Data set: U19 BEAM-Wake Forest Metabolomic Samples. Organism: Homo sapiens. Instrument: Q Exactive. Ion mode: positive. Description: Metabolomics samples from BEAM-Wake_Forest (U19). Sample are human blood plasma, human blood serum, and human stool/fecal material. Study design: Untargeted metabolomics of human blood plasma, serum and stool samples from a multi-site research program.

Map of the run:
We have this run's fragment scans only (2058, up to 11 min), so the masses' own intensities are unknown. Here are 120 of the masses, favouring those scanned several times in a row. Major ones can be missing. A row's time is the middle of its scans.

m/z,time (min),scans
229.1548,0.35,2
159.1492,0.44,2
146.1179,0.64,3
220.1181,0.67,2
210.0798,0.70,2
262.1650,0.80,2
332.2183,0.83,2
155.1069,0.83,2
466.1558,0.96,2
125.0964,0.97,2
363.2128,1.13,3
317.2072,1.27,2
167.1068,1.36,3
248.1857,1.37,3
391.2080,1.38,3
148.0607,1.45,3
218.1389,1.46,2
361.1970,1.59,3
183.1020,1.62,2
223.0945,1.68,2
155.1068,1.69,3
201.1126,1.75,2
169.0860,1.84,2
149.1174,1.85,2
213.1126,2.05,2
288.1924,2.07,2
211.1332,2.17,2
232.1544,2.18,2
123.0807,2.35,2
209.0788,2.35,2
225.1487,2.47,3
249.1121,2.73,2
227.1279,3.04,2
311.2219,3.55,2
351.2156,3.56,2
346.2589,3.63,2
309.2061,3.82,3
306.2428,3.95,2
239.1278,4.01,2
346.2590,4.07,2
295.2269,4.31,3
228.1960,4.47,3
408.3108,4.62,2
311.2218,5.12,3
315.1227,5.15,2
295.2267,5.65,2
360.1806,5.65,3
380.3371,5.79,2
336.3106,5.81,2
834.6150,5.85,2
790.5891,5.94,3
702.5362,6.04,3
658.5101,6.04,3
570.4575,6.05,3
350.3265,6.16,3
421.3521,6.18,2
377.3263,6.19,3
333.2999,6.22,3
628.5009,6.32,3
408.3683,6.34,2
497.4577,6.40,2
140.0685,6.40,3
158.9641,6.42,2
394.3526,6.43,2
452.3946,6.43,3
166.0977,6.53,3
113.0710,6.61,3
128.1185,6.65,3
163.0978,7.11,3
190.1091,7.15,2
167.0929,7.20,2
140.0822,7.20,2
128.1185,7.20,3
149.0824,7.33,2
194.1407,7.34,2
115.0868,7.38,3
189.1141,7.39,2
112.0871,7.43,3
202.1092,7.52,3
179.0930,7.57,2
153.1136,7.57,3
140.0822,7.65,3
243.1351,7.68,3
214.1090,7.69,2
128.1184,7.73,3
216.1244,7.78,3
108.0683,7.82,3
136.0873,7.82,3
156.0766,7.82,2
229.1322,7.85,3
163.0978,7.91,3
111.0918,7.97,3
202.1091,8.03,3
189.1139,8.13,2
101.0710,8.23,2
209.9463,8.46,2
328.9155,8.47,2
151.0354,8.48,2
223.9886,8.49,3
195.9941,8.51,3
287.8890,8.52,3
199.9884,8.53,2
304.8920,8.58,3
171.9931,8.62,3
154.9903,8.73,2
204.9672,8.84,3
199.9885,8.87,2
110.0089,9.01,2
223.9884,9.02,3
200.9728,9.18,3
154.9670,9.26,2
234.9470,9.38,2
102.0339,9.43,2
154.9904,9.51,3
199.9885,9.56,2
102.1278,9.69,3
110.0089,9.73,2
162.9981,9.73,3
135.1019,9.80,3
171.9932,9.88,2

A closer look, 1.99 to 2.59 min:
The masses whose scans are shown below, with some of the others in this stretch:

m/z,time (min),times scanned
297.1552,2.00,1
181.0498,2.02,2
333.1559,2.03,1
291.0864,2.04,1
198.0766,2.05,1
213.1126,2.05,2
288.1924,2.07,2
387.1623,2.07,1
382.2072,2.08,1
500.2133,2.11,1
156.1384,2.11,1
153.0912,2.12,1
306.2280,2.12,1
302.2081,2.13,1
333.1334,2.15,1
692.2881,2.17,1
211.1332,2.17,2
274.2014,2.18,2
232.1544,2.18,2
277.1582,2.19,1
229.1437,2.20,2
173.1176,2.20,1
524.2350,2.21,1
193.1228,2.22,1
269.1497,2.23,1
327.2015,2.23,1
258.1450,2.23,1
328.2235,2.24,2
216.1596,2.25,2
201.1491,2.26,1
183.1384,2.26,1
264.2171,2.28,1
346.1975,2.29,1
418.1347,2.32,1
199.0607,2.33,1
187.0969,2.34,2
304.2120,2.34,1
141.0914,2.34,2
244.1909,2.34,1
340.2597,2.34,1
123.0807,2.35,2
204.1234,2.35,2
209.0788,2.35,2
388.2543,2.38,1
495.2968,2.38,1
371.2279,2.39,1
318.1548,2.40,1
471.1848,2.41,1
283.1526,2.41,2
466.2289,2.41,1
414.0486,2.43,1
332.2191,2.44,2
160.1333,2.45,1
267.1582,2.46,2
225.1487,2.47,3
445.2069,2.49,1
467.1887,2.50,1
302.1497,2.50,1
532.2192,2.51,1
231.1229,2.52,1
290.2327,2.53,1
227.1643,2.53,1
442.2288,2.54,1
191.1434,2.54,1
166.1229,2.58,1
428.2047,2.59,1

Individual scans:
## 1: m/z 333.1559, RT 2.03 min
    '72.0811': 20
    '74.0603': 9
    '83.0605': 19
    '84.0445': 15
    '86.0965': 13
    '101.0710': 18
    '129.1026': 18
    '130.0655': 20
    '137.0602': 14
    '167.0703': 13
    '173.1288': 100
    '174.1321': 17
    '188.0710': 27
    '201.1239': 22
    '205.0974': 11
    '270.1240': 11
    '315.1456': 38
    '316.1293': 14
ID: Likely formula C16H20N4O4 ([M+H]+, ion C16H21N4O4+).
Chance of each structure for C16H20N4O4 [M+H]+:
- Glutaminyl-tryptophan, NC(=O)CCC(N)C(=O)NC(Cc1c[nH]c2ccccc12)C(=O)O, p=48%
- NC(=O)C(N)CCC(=O)NC(Cc1c[nH]c2ccccc12)C(=O)O, p=8%
- other, p=44%
Fragment ions:
- m/z 72.0811 C4H10N+
- m/z 74.0603 C3H8NO+
- m/z 83.0605 C4H7N2+
- m/z 84.0445 C4H6NO+
- m/z 86.0965 C5H12N+
- m/z 101.0710 C4H9N2O+
- m/z 129.1026 C6H13N2O+
- m/z 130.0655 C9H8N+
- m/z 137.0602 C8H9O2+
- m/z 167.0703 C9H11O3+
- m/z 173.1288 C8H17N2O2+
- m/z 188.0710 C11H10NO2+
- m/z 201.1239 C9H17N2O3+
- m/z 205.0974 C11H13N2O2+
- m/z 270.1240 C15H16N3O2+ loss of CH5NO2
- m/z 315.1456 C16H19N4O3+ loss of H2O
- m/z 316.1293 C16H18N3O4+ loss of NH3

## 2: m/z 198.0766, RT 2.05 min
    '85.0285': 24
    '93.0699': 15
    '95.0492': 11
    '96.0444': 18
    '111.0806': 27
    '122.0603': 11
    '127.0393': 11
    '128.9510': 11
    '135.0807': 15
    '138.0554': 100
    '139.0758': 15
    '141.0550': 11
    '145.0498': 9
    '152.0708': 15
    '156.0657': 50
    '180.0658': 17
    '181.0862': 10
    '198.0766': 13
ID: The ion is C9H12NO4+.
Fragment ions:
- m/z 85.0285 C4H5O2+
- m/z 93.0699 C7H9+
- m/z 95.0492 C6H7O+
- m/z 96.0444 C5H6NO+
- m/z 111.0806 C7H11O+ loss of C2HNO3
- m/z 122.0603 C7H8NO+ loss of C2H4O3
- m/z 127.0393 C6H7O3+ loss of C3H5NO
- m/z 138.0554 C7H8NO2+ loss of C2H4O2
- m/z 139.0758 C8H11O2+ loss of CHNO2
- m/z 141.0550 C7H9O3+ loss of C2H3NO
- m/z 145.0498 C6H9O4+ loss of C3H3N
- m/z 152.0708 C8H10NO2+ loss of CH2O2
- m/z 156.0657 C7H10NO3+ loss of C2H2O
- m/z 180.0658 C9H10NO3+ loss of H2O
- m/z 198.0766 C9H12NO4+ (precursor)

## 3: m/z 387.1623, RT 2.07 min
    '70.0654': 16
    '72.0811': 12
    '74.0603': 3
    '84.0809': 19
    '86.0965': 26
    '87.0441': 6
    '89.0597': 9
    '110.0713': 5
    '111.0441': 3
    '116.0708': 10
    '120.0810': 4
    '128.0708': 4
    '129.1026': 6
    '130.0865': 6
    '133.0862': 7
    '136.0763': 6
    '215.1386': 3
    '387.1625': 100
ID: Low-mass fragments fit 136.0763 C8H10NO+, 133.0862 C6H13O3+, 130.0865 C6H12NO2+, 129.1026 C6H13N2O+, 128.0708 C6H10NO2+, 120.0810 C8H10N+, 116.0708 C5H10NO2+, 111.0441 C6H7O2+, 110.0713 C5H8N3+, 89.0597 C4H9O2+, 87.0441 C4H7O2+, 86.0965 C5H12N+, 84.0809 C5H10N+, 74.0603 C3H8NO+, 72.0811 C4H10N+, 70.0654 C4H8N+. Candidate ion formulas, none certain: C14H23N6O7+ 0.39. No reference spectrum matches.

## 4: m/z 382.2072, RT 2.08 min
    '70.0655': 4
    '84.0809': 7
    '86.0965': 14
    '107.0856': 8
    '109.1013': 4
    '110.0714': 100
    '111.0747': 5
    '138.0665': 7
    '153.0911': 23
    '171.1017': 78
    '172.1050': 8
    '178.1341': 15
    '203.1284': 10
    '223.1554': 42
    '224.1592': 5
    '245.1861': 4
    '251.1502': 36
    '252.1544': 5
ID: Likely formula C17H27N5O5 ([M+H]+, ion C17H28N5O5+).
Chance of each structure for C17H27N5O5 [M+H]+:
- CC(C)CC(NC(=O)C(N)Cc1cnc[nH]1)C(=O)N1CC(O)CC1C(=O)O (in silico), p=6%
- CCC(C)C(NC(=O)C(N)Cc1cnc[nH]1)C(=O)N1CC(O)CC1C(=O)O (in silico), p=5%
- other, p=89%
Fragment ions:
- m/z 84.0809 C5H10N+
- m/z 86.0965 C5H12N+
- m/z 107.0856 C8H11+
- m/z 110.0714 C5H8N3+
- m/z 138.0665 C6H8N3O+
- m/z 153.0911 C9H13O2+
- m/z 171.1017 C9H15O3+
- m/z 178.1341 C10H16N3+
- m/z 203.1284 C10H19O4+
- m/z 223.1554 C11H19N4O+
- m/z 251.1502 C12H19N4O2+

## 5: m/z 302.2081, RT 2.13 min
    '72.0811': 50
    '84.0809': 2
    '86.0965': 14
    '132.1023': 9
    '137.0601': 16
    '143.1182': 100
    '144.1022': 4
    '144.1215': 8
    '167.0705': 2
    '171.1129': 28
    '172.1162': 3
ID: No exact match. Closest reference: H-Leu-Ile-OH, CCC(C)C(NC(=O)C(N)CC(C)C)C(=O)O ([M+H]+ 245.1860), shifted by +57.0215 (+C2H3NO). (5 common, 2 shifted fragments) Ion C14H28N3O4+, neutral C14H27N3O4. The formula is firmer than the structure.
Fragment ions:
- m/z 72.0811 C4H10N+
- m/z 84.0809 C5H10N+
- m/z 86.0965 C5H12N+
- m/z 132.1023 C6H14NO2+
- m/z 143.1182 C7H15N2O+

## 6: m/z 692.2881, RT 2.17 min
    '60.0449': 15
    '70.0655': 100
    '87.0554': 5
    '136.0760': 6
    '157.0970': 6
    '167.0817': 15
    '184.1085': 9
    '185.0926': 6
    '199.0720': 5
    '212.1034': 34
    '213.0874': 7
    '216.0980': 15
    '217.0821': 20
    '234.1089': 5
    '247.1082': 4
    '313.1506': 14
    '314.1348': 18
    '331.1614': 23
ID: Best ion formula, uncertain: C30H42N7O12+.
Fragment ions:
- m/z 60.0449 C2H6NO+
- m/z 70.0655 C4H8N+
- m/z 87.0554 C3H7N2O+
- m/z 136.0760 C8H10NO+
- m/z 157.0970 C7H13N2O2+
- m/z 167.0817 C8H11N2O2+
- m/z 184.1085 C8H14N3O2+
- m/z 185.0926 C8H13N2O3+
- m/z 212.1034 C9H14N3O3+
- m/z 213.0874 C9H13N2O4+
- m/z 216.0980 C8H14N3O4+
- m/z 217.0821 C8H13N2O5+
- m/z 234.1089 C8H16N3O5+
- m/z 247.1082 C13H15N2O3+
- m/z 314.1348 C13H20N3O6+

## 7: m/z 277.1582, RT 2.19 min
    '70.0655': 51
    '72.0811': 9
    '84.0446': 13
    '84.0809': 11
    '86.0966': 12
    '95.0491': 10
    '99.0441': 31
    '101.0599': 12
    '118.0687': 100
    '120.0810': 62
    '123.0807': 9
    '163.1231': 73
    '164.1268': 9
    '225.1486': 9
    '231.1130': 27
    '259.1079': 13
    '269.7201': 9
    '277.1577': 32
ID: Likely formula C12H24N2O3S ([M+H]+, ion C12H25N2O3S+). Class: Carboxylic acids and derivatives.
Fragment ions:
- m/z 70.0655 C4H8N+
- m/z 72.0811 C4H10N+
- m/z 84.0446 C4H6NO+
- m/z 84.0809 C5H10N+
- m/z 86.0966 C5H12N+
- m/z 95.0491 C6H7O+
- m/z 99.0441 C5H7O2+
- m/z 101.0599 C5H9O2+
- m/z 118.0687 C5H12NS+
- m/z 120.0810 C8H10N+
- m/z 123.0807 C8H11O+
- m/z 163.1231 C10H15N2+
- m/z 277.1577 C12H25N2O3S+ (precursor)

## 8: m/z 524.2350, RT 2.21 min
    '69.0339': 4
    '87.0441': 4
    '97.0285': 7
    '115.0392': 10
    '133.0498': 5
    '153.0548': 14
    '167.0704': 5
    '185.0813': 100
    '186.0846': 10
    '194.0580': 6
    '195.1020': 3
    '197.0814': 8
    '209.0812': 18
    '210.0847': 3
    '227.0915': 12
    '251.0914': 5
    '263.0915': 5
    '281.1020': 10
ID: Likely formula C22H34O13 ([M+NH4]+, ion C22H38NO13+).
Fragment ions:
- m/z 69.0339 C4H5O+
- m/z 87.0441 C4H7O2+
- m/z 97.0285 C5H5O2+
- m/z 115.0392 C5H7O3+
- m/z 133.0498 C5H9O4+
- m/z 153.0548 C8H9O3+
- m/z 167.0704 C9H11O3+
- m/z 185.0813 C9H13O4+
- m/z 197.0814 C10H13O4+
- m/z 209.0812 C11H13O4+
- m/z 227.0915 C11H15O5+
- m/z 251.0914 C13H15O5+
- m/z 263.0915 C14H15O5+
- m/z 281.1020 C14H17O6+

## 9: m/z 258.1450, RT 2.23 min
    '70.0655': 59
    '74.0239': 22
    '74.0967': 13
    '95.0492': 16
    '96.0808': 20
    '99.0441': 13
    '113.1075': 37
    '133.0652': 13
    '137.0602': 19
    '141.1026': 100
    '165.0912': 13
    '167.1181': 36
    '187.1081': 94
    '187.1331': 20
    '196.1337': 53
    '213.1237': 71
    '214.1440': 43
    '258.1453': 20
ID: Likely formula C11H19N3O4 ([M+H]+, ion C11H20N3O4+).
Chance of each structure for C11H19N3O4 [M+H]+:
- Ala-Pro-Ala, CC(N)C(=O)N1CCCC1C(=O)NC(C)C(=O)O, p=15%
- Pro-Ala-Ala, CC(NC(=O)C(C)NC(=O)C1CCCN1)C(=O)O, p=5%
- other, p=80%
Fragment ions:
- m/z 70.0655 C4H8N+
- m/z 74.0239 C2H4NO2+
- m/z 74.0967 C4H12N+
- m/z 95.0492 C6H7O+
- m/z 96.0808 C6H10N+
- m/z 99.0441 C5H7O2+
- m/z 113.1075 C6H13N2+
- m/z 133.0652 C9H9O+
- m/z 137.0602 C8H9O2+
- m/z 141.1026 C7H13N2O+
- m/z 165.0912 C10H13O2+ loss of CH7N3O2
- m/z 167.1181 C9H15N2O+ loss of C2H5NO3
- m/z 187.1081 C8H15N2O3+ loss of C3H5NO
- m/z 187.1331 C10H19O3+ loss of CHN3O
- m/z 213.1237 C10H17N2O3+ loss of CH3NO
- m/z 258.1453 C11H20N3O4+ (precursor)

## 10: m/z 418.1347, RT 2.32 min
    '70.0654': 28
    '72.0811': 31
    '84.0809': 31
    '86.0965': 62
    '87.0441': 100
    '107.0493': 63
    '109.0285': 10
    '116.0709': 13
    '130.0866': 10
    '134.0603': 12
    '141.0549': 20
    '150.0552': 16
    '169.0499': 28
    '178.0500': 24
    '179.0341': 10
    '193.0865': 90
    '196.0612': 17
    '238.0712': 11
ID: Best ion formula, uncertain: C17H24NO11+.
Fragment ions:
- m/z 70.0654 C4H8N+
- m/z 72.0811 C4H10N+
- m/z 84.0809 C5H10N+
- m/z 86.0965 C5H12N+
- m/z 87.0441 C4H7O2+
- m/z 107.0493 C7H7O+
- m/z 109.0285 C6H5O2+
- m/z 116.0709 C5H10NO2+
- m/z 130.0866 C6H12NO2+
- m/z 134.0603 C8H8NO+
- m/z 141.0549 C7H9O3+
- m/z 150.0552 C8H8NO2+
- m/z 169.0499 C8H9O4+
- m/z 178.0500 C9H8NO3+
- m/z 179.0341 C9H7O4+
- m/z 193.0865 C11H13O3+
- m/z 196.0612 C9H10NO4+
- m/z 238.0712 C11H12NO5+

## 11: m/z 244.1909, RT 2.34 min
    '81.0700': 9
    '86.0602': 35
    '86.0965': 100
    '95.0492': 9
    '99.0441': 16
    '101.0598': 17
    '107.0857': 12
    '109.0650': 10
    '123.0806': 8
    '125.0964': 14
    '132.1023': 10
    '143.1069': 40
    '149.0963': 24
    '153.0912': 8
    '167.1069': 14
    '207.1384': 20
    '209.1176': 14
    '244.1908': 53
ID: Likely formula C13H25NO3 ([M+H]+, ion C13H26NO3+). Class: Carboxylic acids and derivatives.
Fragment ions:
- m/z 81.0700 C6H9+
- m/z 86.0602 C4H8NO+
- m/z 86.0965 C5H12N+
- m/z 95.0492 C6H7O+
- m/z 99.0441 C5H7O2+
- m/z 101.0598 C5H9O2+
- m/z 107.0857 C8H11+
- m/z 109.0650 C7H9O+
- m/z 123.0806 C8H11O+
- m/z 125.0964 C8H13O+
- m/z 132.1023 C6H14NO2+
- m/z 143.1069 C8H15O2+
- m/z 149.0963 C10H13O+
- m/z 167.1069 C10H15O2+
- m/z 244.1908 C13H26NO3+ (precursor)

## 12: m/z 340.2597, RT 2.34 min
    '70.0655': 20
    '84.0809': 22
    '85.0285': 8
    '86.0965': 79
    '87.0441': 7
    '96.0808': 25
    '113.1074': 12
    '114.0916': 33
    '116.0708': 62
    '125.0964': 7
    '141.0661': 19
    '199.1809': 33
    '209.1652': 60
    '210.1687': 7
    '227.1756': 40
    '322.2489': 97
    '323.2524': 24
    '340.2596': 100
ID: Best ion formula, uncertain: C18H34N3O3+.
Chance of each structure for C18H33N3O3 [M+H]+:
- O=C1CCCCCNC(=O)CCCCCNC(=O)CCCCCN1, p=38%
- other, p=62%
Fragment ions:
- m/z 70.0655 C4H8N+
- m/z 84.0809 C5H10N+
- m/z 85.0285 C4H5O2+
- m/z 86.0965 C5H12N+
- m/z 87.0441 C4H7O2+
- m/z 96.0808 C6H10N+
- m/z 113.1074 C6H13N2+
- m/z 114.0916 C6H12NO+
- m/z 116.0708 C5H10NO2+
- m/z 125.0964 C8H13O+
- m/z 141.0661 C6H9N2O2+
- m/z 199.1809 C11H23N2O+
- m/z 209.1652 C12H21N2O+
- m/z 227.1756 C12H23N2O2+
- m/z 322.2489 C18H32N3O2+ loss of H2O
- m/z 340.2596 C18H34N3O3+ (precursor)

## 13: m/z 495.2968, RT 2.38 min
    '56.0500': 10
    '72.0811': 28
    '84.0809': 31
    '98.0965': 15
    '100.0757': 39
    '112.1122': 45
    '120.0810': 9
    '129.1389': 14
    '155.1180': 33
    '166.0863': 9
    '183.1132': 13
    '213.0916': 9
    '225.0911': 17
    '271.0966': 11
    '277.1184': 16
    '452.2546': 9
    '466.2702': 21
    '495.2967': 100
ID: Likely formula C28H38N4O4 ([M+H]+, ion C28H39N4O4+). Class: Macrolactams.
Chance of each structure for C28H38N4O4 [M+H]+:
- O=C1CC2NCCCNCCCCN(CCCN1)C(=O)CCc1ccc(O)c(c1)Oc1ccc2cc1 (in silico), p=17%
- O=C1CC2NCCCNCCCCN(CCCN1)C(=O)C(Cc1ccc(O)cc1)c1cc2ccc1O (in silico), p=3%
- other, p=80%
Fragment ions:
- m/z 56.0500 C3H6N+
- m/z 72.0811 C4H10N+
- m/z 84.0809 C5H10N+
- m/z 98.0965 C6H12N+
- m/z 100.0757 C5H10NO+
- m/z 112.1122 C7H14N+
- m/z 120.0810 C8H10N+
- m/z 129.1389 C7H17N2+
- m/z 155.1180 C8H15N2O+
- m/z 166.0863 C9H12NO2+
- m/z 183.1132 C9H15N2O2+
- m/z 213.0916 C14H13O2+
- m/z 225.0911 C15H13O2+
- m/z 271.0966 C16H15O4+
- m/z 277.1184 C14H17N2O4+
- m/z 452.2546 C26H34N3O4+ loss of C2H5N
- m/z 466.2702 C27H36N3O4+ loss of CH3N
- m/z 495.2967 C28H39N4O4+ (precursor)

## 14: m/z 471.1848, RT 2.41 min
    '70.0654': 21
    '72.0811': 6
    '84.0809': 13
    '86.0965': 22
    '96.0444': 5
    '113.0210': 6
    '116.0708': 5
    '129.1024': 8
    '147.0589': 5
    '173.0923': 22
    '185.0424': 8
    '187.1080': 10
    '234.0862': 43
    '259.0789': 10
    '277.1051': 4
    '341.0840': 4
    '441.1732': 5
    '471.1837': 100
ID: Low-mass fragments fit 173.0923 C7H13N2O3+, 129.1024 C6H13N2O+, 116.0708 C5H10NO2+, 96.0444 C5H6NO+, 86.0965 C5H12N+, 84.0809 C5H10N+, 72.0811 C4H10N+, 70.0654 C4H8N+. No confident formula. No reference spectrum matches.

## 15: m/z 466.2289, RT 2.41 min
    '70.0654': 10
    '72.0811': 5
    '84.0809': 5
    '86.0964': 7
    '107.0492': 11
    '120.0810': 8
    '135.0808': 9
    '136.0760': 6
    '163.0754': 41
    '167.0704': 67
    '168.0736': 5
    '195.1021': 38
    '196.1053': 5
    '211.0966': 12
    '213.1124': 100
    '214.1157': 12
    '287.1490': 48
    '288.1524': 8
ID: Likely formula C20H32O11 ([M+NH4]+, ion C20H36NO11+).
Chance of each structure for C20H32O11 [M+NH4]+:
- COc1cc(CCCO)cc(OC)c1OC(CO)COC1OC(CO)C(O)C(O)C1O (in silico), p=14%
- COc1cc(OC(CO)COC2OC(CO)C(O)C(O)C2O)c(OC)cc1CCCO, p=6%
- other, p=80%
Fragment ions:
- m/z 107.0492 C7H7O+
- m/z 135.0808 C9H11O+
- m/z 163.0754 C10H11O2+
- m/z 167.0704 C9H11O3+
- m/z 195.1021 C11H15O3+
- m/z 211.0966 C11H15O4+
- m/z 213.1124 C11H17O4+
- m/z 287.1490 C14H23O6+

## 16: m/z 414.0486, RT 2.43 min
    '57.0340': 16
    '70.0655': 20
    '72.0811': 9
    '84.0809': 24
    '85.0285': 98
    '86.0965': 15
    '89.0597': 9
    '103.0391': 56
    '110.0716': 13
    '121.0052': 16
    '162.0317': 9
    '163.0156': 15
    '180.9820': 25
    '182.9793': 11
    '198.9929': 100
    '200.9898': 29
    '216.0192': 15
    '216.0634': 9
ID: The ion is C12H23Cl3NO8+. Class: Organooxygen compounds.
Fragment ions:
- m/z 57.0340 C3H5O+
- m/z 85.0285 C4H5O2+
- m/z 89.0597 C4H9O2+
- m/z 103.0391 C4H7O3+
- m/z 121.0052 C4H6ClO2+
- m/z 162.0317 C6H9ClNO2+
- m/z 163.0156 C6H8ClO3+
- m/z 180.9820 C6H7Cl2O2+
- m/z 198.9929 C6H9Cl2O3+
- m/z 216.0192 C6H12Cl2NO3+
- m/z 216.0634 C6H15ClNO5+

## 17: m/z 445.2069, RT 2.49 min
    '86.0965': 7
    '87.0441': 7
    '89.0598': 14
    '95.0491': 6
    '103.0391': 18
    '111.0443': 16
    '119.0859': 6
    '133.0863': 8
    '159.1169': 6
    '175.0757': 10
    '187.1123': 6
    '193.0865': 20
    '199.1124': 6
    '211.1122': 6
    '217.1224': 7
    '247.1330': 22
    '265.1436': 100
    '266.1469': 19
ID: Level 3: C21H32O10 | [M+H]+ | CC(C=CC1(O)C2(C)COC1(C)CC(OC1OC(CO)C(O)C(O)C1O)C2)=CC(=O)O or isomer. Compound class: Prenol lipids.
Fragment ions:
- m/z 95.0491 C6H7O+
- m/z 111.0443 C6H7O2+
- m/z 119.0859 C9H11+
- m/z 159.1169 C12H15+
- m/z 175.0757 C11H11O2+
- m/z 187.1123 C13H15O+
- m/z 193.0865 C11H13O3+
- m/z 199.1124 C14H15O+
- m/z 211.1122 C15H15O+
- m/z 217.1224 C14H17O2+
- m/z 247.1330 C15H19O3+
- m/z 265.1436 C15H21O4+

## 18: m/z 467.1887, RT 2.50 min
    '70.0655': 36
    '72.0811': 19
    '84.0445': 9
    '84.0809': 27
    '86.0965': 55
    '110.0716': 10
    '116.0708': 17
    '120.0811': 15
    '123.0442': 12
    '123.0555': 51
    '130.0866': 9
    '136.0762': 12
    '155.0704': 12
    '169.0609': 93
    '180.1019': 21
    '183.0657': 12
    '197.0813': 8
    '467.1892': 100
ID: Appears at about the same time as scan 17, and together they fit one molecule, C21H32O10, as [M+H]+ there and [M+Na]+ here. Without that clue: Low-mass fragments fit 169.0609 C7H9N2O3+, 155.0704 C8H11O3+, 136.0762 C8H10NO+, 130.0866 C6H12NO2+, 123.0555 C6H7N2O+, 123.0442 C7H7O2+, 120.0811 C8H10N+, 116.0708 C5H10NO2+, 110.0716 C5H8N3+, 86.0965 C5H12N+, 84.0809 C5H10N+, 84.0445 C4H6NO+, 72.0811 C4H10N+, 70.0655 C4H8N+. Candidate ion formulas, none certain: C19H27N6O8+ 0.41. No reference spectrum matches.

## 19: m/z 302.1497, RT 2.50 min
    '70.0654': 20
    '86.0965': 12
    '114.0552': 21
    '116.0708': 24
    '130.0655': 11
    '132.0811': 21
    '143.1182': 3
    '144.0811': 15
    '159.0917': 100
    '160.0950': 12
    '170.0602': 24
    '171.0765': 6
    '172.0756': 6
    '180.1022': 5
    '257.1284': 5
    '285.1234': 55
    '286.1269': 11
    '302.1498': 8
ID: Formula C16H19N3O3, ion [M+H]+. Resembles trp-pro (NC(Cc1c[nH]c2ccccc12)C(=O)N1CCCC1C(=O)O) but not peak for peak; possibly an isomer. Belongs to Organic acids and derivatives > Carboxylic acids and derivatives.
Fragment ions:
- m/z 132.0811 C9H10N+
- m/z 144.0811 C10H10N+
- m/z 159.0917 C10H11N2+
- m/z 170.0602 C11H8NO+
- m/z 257.1284 C15H17N2O2+ loss of CH3NO
- m/z 285.1234 C16H17N2O3+ loss of NH3
- m/z 302.1498 C16H20N3O3+ (precursor)

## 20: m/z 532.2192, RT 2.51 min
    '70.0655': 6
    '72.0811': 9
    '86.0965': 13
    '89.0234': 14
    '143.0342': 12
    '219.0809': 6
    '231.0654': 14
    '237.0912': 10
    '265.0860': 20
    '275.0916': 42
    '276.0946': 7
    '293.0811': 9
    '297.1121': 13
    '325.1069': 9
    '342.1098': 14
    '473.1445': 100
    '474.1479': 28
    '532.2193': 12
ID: Low-mass fragments fit 143.0342 C6H7O4+, 89.0234 C3H5O3+, 86.0965 C5H12N+, 72.0811 C4H10N+, 70.0655 C4H8N+. Candidate ion formulas, none certain: C27H34NO10+ 0.20. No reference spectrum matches.

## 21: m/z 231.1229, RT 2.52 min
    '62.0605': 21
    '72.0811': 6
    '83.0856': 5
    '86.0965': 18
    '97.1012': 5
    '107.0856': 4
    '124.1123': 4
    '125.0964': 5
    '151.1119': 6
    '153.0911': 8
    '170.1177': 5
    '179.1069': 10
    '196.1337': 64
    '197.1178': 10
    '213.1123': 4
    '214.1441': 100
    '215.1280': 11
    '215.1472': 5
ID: Low-mass fragments fit 170.1177 C9H16NO2+, 151.1119 C10H15O+, 125.0964 C8H13O+, 97.1012 C7H13+, 86.0965 C5H12N+, 83.0856 C6H11+, 72.0811 C4H10N+, 62.0605 C2H8NO+. No confident formula. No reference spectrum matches.

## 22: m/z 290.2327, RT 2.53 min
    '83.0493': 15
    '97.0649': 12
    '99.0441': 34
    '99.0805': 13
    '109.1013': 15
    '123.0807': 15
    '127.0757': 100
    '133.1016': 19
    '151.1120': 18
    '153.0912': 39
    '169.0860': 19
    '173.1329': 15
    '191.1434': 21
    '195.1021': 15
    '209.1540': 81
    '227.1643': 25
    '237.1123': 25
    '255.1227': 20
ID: Best ion formula, uncertain: C15H32NO4+.
Fragment ions:
- m/z 83.0493 C5H7O+
- m/z 97.0649 C6H9O+
- m/z 99.0441 C5H7O2+
- m/z 99.0805 C6H11O+
- m/z 109.1013 C8H13+
- m/z 123.0807 C8H11O+
- m/z 127.0757 C7H11O2+
- m/z 133.1016 C10H13+
- m/z 151.1120 C10H15O+
- m/z 153.0912 C9H13O2+
- m/z 173.1329 C13H17+
- m/z 191.1434 C13H19O+
- m/z 209.1540 C13H21O2+
- m/z 227.1643 C13H23O3+

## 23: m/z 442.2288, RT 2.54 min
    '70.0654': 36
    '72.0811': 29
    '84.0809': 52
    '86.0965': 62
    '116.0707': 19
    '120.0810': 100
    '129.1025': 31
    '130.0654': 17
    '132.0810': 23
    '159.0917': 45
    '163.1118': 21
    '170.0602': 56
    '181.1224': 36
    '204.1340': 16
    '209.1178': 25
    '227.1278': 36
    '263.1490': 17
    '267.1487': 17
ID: The ion is C18H36NO11+. A better scan would help confirm this.
Fragment ions:
- m/z 163.1118 C11H15O+
- m/z 170.0602 C11H8NO+
- m/z 181.1224 C11H17O2+
- m/z 209.1178 C12H17O3+
- m/z 227.1278 C12H19O4+
- m/z 263.1490 C12H23O6+

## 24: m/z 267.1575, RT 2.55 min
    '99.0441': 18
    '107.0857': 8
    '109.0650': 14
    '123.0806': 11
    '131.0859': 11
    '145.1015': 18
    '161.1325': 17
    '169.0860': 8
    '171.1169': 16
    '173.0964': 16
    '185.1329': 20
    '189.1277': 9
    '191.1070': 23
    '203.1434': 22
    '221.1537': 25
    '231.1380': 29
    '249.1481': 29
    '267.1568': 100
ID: Precursor loses H2O to 249.1481. Low-mass fragments fit 161.1325 C12H17+, 145.1015 C11H13+, 131.0859 C10H11+, 123.0806 C8H11O+, 109.0650 C7H9O+, 107.0857 C8H11+, 99.0441 C5H7O2+. No confident formula. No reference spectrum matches.

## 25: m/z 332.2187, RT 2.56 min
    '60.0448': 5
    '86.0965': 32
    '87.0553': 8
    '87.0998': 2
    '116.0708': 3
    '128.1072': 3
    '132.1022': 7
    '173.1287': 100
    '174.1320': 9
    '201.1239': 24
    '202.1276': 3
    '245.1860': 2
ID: Likely formula C15H29N3O5 ([M+H]+, ion C15H30N3O5+). Class: Carboxylic acids and derivatives.
Chance of each structure for C15H29N3O5 [M+H]+:
- Ser-Ile-Ile, CCC(C)C(NC(=O)C(NC(=O)C(N)CO)C(C)CC)C(=O)O, p=16%
- Ser-Ile-Leu, CCC(C)C(NC(=O)C(N)CO)C(=O)NC(CC(C)C)C(=O)O, p=10%
- Ser-Leu-Leu, CC(C)CC(NC(=O)C(CC(C)C)NC(=O)C(N)CO)C(=O)O, p=4%
- Ser-Leu-Ile, CCC(C)C(NC(=O)C(CC(C)C)NC(=O)C(N)CO)C(=O)O, p=4%
- other, p=66%
Fragment ions:
- m/z 60.0448 C2H6NO+
- m/z 86.0965 C5H12N+
- m/z 87.0553 C3H7N2O+
- m/z 132.1022 C6H14NO2+
- m/z 173.1287 C8H17N2O2+
- m/z 201.1239 C9H17N2O3+

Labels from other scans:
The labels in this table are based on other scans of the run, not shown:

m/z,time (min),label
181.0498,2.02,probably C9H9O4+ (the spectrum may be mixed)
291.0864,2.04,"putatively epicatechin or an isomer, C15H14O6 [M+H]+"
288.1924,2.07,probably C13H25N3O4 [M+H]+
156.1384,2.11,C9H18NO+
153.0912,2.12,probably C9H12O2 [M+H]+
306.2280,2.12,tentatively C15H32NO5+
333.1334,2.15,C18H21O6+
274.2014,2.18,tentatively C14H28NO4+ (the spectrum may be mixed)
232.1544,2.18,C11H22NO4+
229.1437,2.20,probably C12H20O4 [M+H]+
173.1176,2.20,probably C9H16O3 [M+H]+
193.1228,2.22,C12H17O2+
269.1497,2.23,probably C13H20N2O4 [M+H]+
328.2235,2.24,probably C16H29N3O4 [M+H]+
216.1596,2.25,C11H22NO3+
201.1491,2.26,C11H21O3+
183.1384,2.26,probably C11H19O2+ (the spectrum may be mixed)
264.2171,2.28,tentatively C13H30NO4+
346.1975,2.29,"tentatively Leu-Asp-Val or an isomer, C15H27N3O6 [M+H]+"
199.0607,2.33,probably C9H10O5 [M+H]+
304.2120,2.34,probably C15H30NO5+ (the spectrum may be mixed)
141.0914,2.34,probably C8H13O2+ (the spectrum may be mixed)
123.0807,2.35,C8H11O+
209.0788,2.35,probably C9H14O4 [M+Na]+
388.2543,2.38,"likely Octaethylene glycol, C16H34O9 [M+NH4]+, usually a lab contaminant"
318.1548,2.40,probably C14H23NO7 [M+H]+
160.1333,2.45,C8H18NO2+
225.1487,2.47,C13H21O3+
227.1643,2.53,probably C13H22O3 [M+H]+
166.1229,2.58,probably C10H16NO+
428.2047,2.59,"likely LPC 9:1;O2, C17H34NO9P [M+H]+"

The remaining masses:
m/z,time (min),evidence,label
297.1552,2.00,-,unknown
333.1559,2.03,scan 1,probably C16H20N4O4 [M+H]+
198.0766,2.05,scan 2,C9H12NO4+
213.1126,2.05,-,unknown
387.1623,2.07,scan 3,unknown
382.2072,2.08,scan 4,probably C17H27N5O5 [M+H]+
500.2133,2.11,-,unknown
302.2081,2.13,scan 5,probably C14H27N3O4 [M+H]+
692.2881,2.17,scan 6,tentatively C30H42N7O12+
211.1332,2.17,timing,probably [M+H-H2O]+ of the molecule that gives 229.1437 (C12H20O4)
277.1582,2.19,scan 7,probably C12H24N2O3S [M+H]+
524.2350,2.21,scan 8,probably C22H34O13 [M+NH4]+
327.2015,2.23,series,"probably an ethoxylated polymer, one of a series 44.026 Da apart in neutral mass"
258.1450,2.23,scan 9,probably C11H19N3O4 [M+H]+
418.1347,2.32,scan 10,tentatively C17H24NO11+
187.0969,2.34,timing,probably [M+H]+ of the molecule that gives 209.0788 (C9H14O4)
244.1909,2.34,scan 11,probably C13H25NO3 [M+H]+
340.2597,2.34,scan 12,tentatively C18H34N3O3+
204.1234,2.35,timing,probably [M+NH4]+ of the molecule that gives 209.0788 (C9H14O4)
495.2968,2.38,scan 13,probably C28H38N4O4 [M+H]+
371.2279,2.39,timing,"probably [M+H]+ of the molecule that gives 388.2543 (likely Octaethylene glycol), usually a lab contaminant"
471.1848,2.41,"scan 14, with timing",probably [M+Na]+ of the molecule that gives 466.2289 (C20H32O11)
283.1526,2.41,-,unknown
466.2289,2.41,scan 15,probably C20H32O11 [M+NH4]+
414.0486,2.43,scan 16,C12H23Cl3NO8+
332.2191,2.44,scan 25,probably C15H29N3O5 [M+H]+
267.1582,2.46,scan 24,unknown
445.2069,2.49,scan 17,"tentatively CC(C=CC1(O)C2(C)COC1(C)CC(OC1OC(CO)C(O)C(O)C1O)C2)=CC(=O)O or an isomer, C21H32O10 [M+H]+"
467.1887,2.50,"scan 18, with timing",probably [M+Na]+ of the molecule that gives 445.2069 (C21H32O10)
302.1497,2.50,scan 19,"tentatively trp-pro or an isomer, C16H19N3O3 [M+H]+"
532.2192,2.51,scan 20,unknown
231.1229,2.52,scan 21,unknown
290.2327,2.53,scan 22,tentatively C15H32NO4+
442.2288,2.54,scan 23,probably C18H36NO11+
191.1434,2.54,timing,probably [M+H-2H2O]+ of the molecule that gives 227.1643 (C13H22O3)

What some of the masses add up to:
- At 2.20 min, 2 masses probably come from one molecule, C12H20O4: 229.1437 [M+H]+ and 211.1332 [M+H-H2O]+.
- At 2.35 min, 3 masses probably come from one molecule, C9H14O4: 209.0788 [M+Na]+, 187.0969 [M+H]+ and 204.1234 [M+NH4]+.
- At 2.38 min, 2 masses probably come from one molecule, likely Octaethylene glycol (C16H34O9), usually a lab contaminant: 388.2543 [M+NH4]+ and 371.2279 [M+H]+.
- At 2.41 min, 2 masses probably come from one molecule, C20H32O11: 466.2289 [M+NH4]+ and 471.1848 [M+Na]+.
- At 2.49 min, 2 masses probably come from one molecule, tentatively CC(C=CC1(O)C2(C)COC1(C)CC(OC1OC(CO)C(O)C(O)C1O)C2)=CC(=O)O or an isomer (C21H32O10): 445.2069 [M+H]+ and 467.1887 [M+Na]+.
- At 2.53 min, 2 masses probably come from one molecule, C13H22O3: 227.1643 [M+H]+ and 191.1434 [M+H-2H2O]+.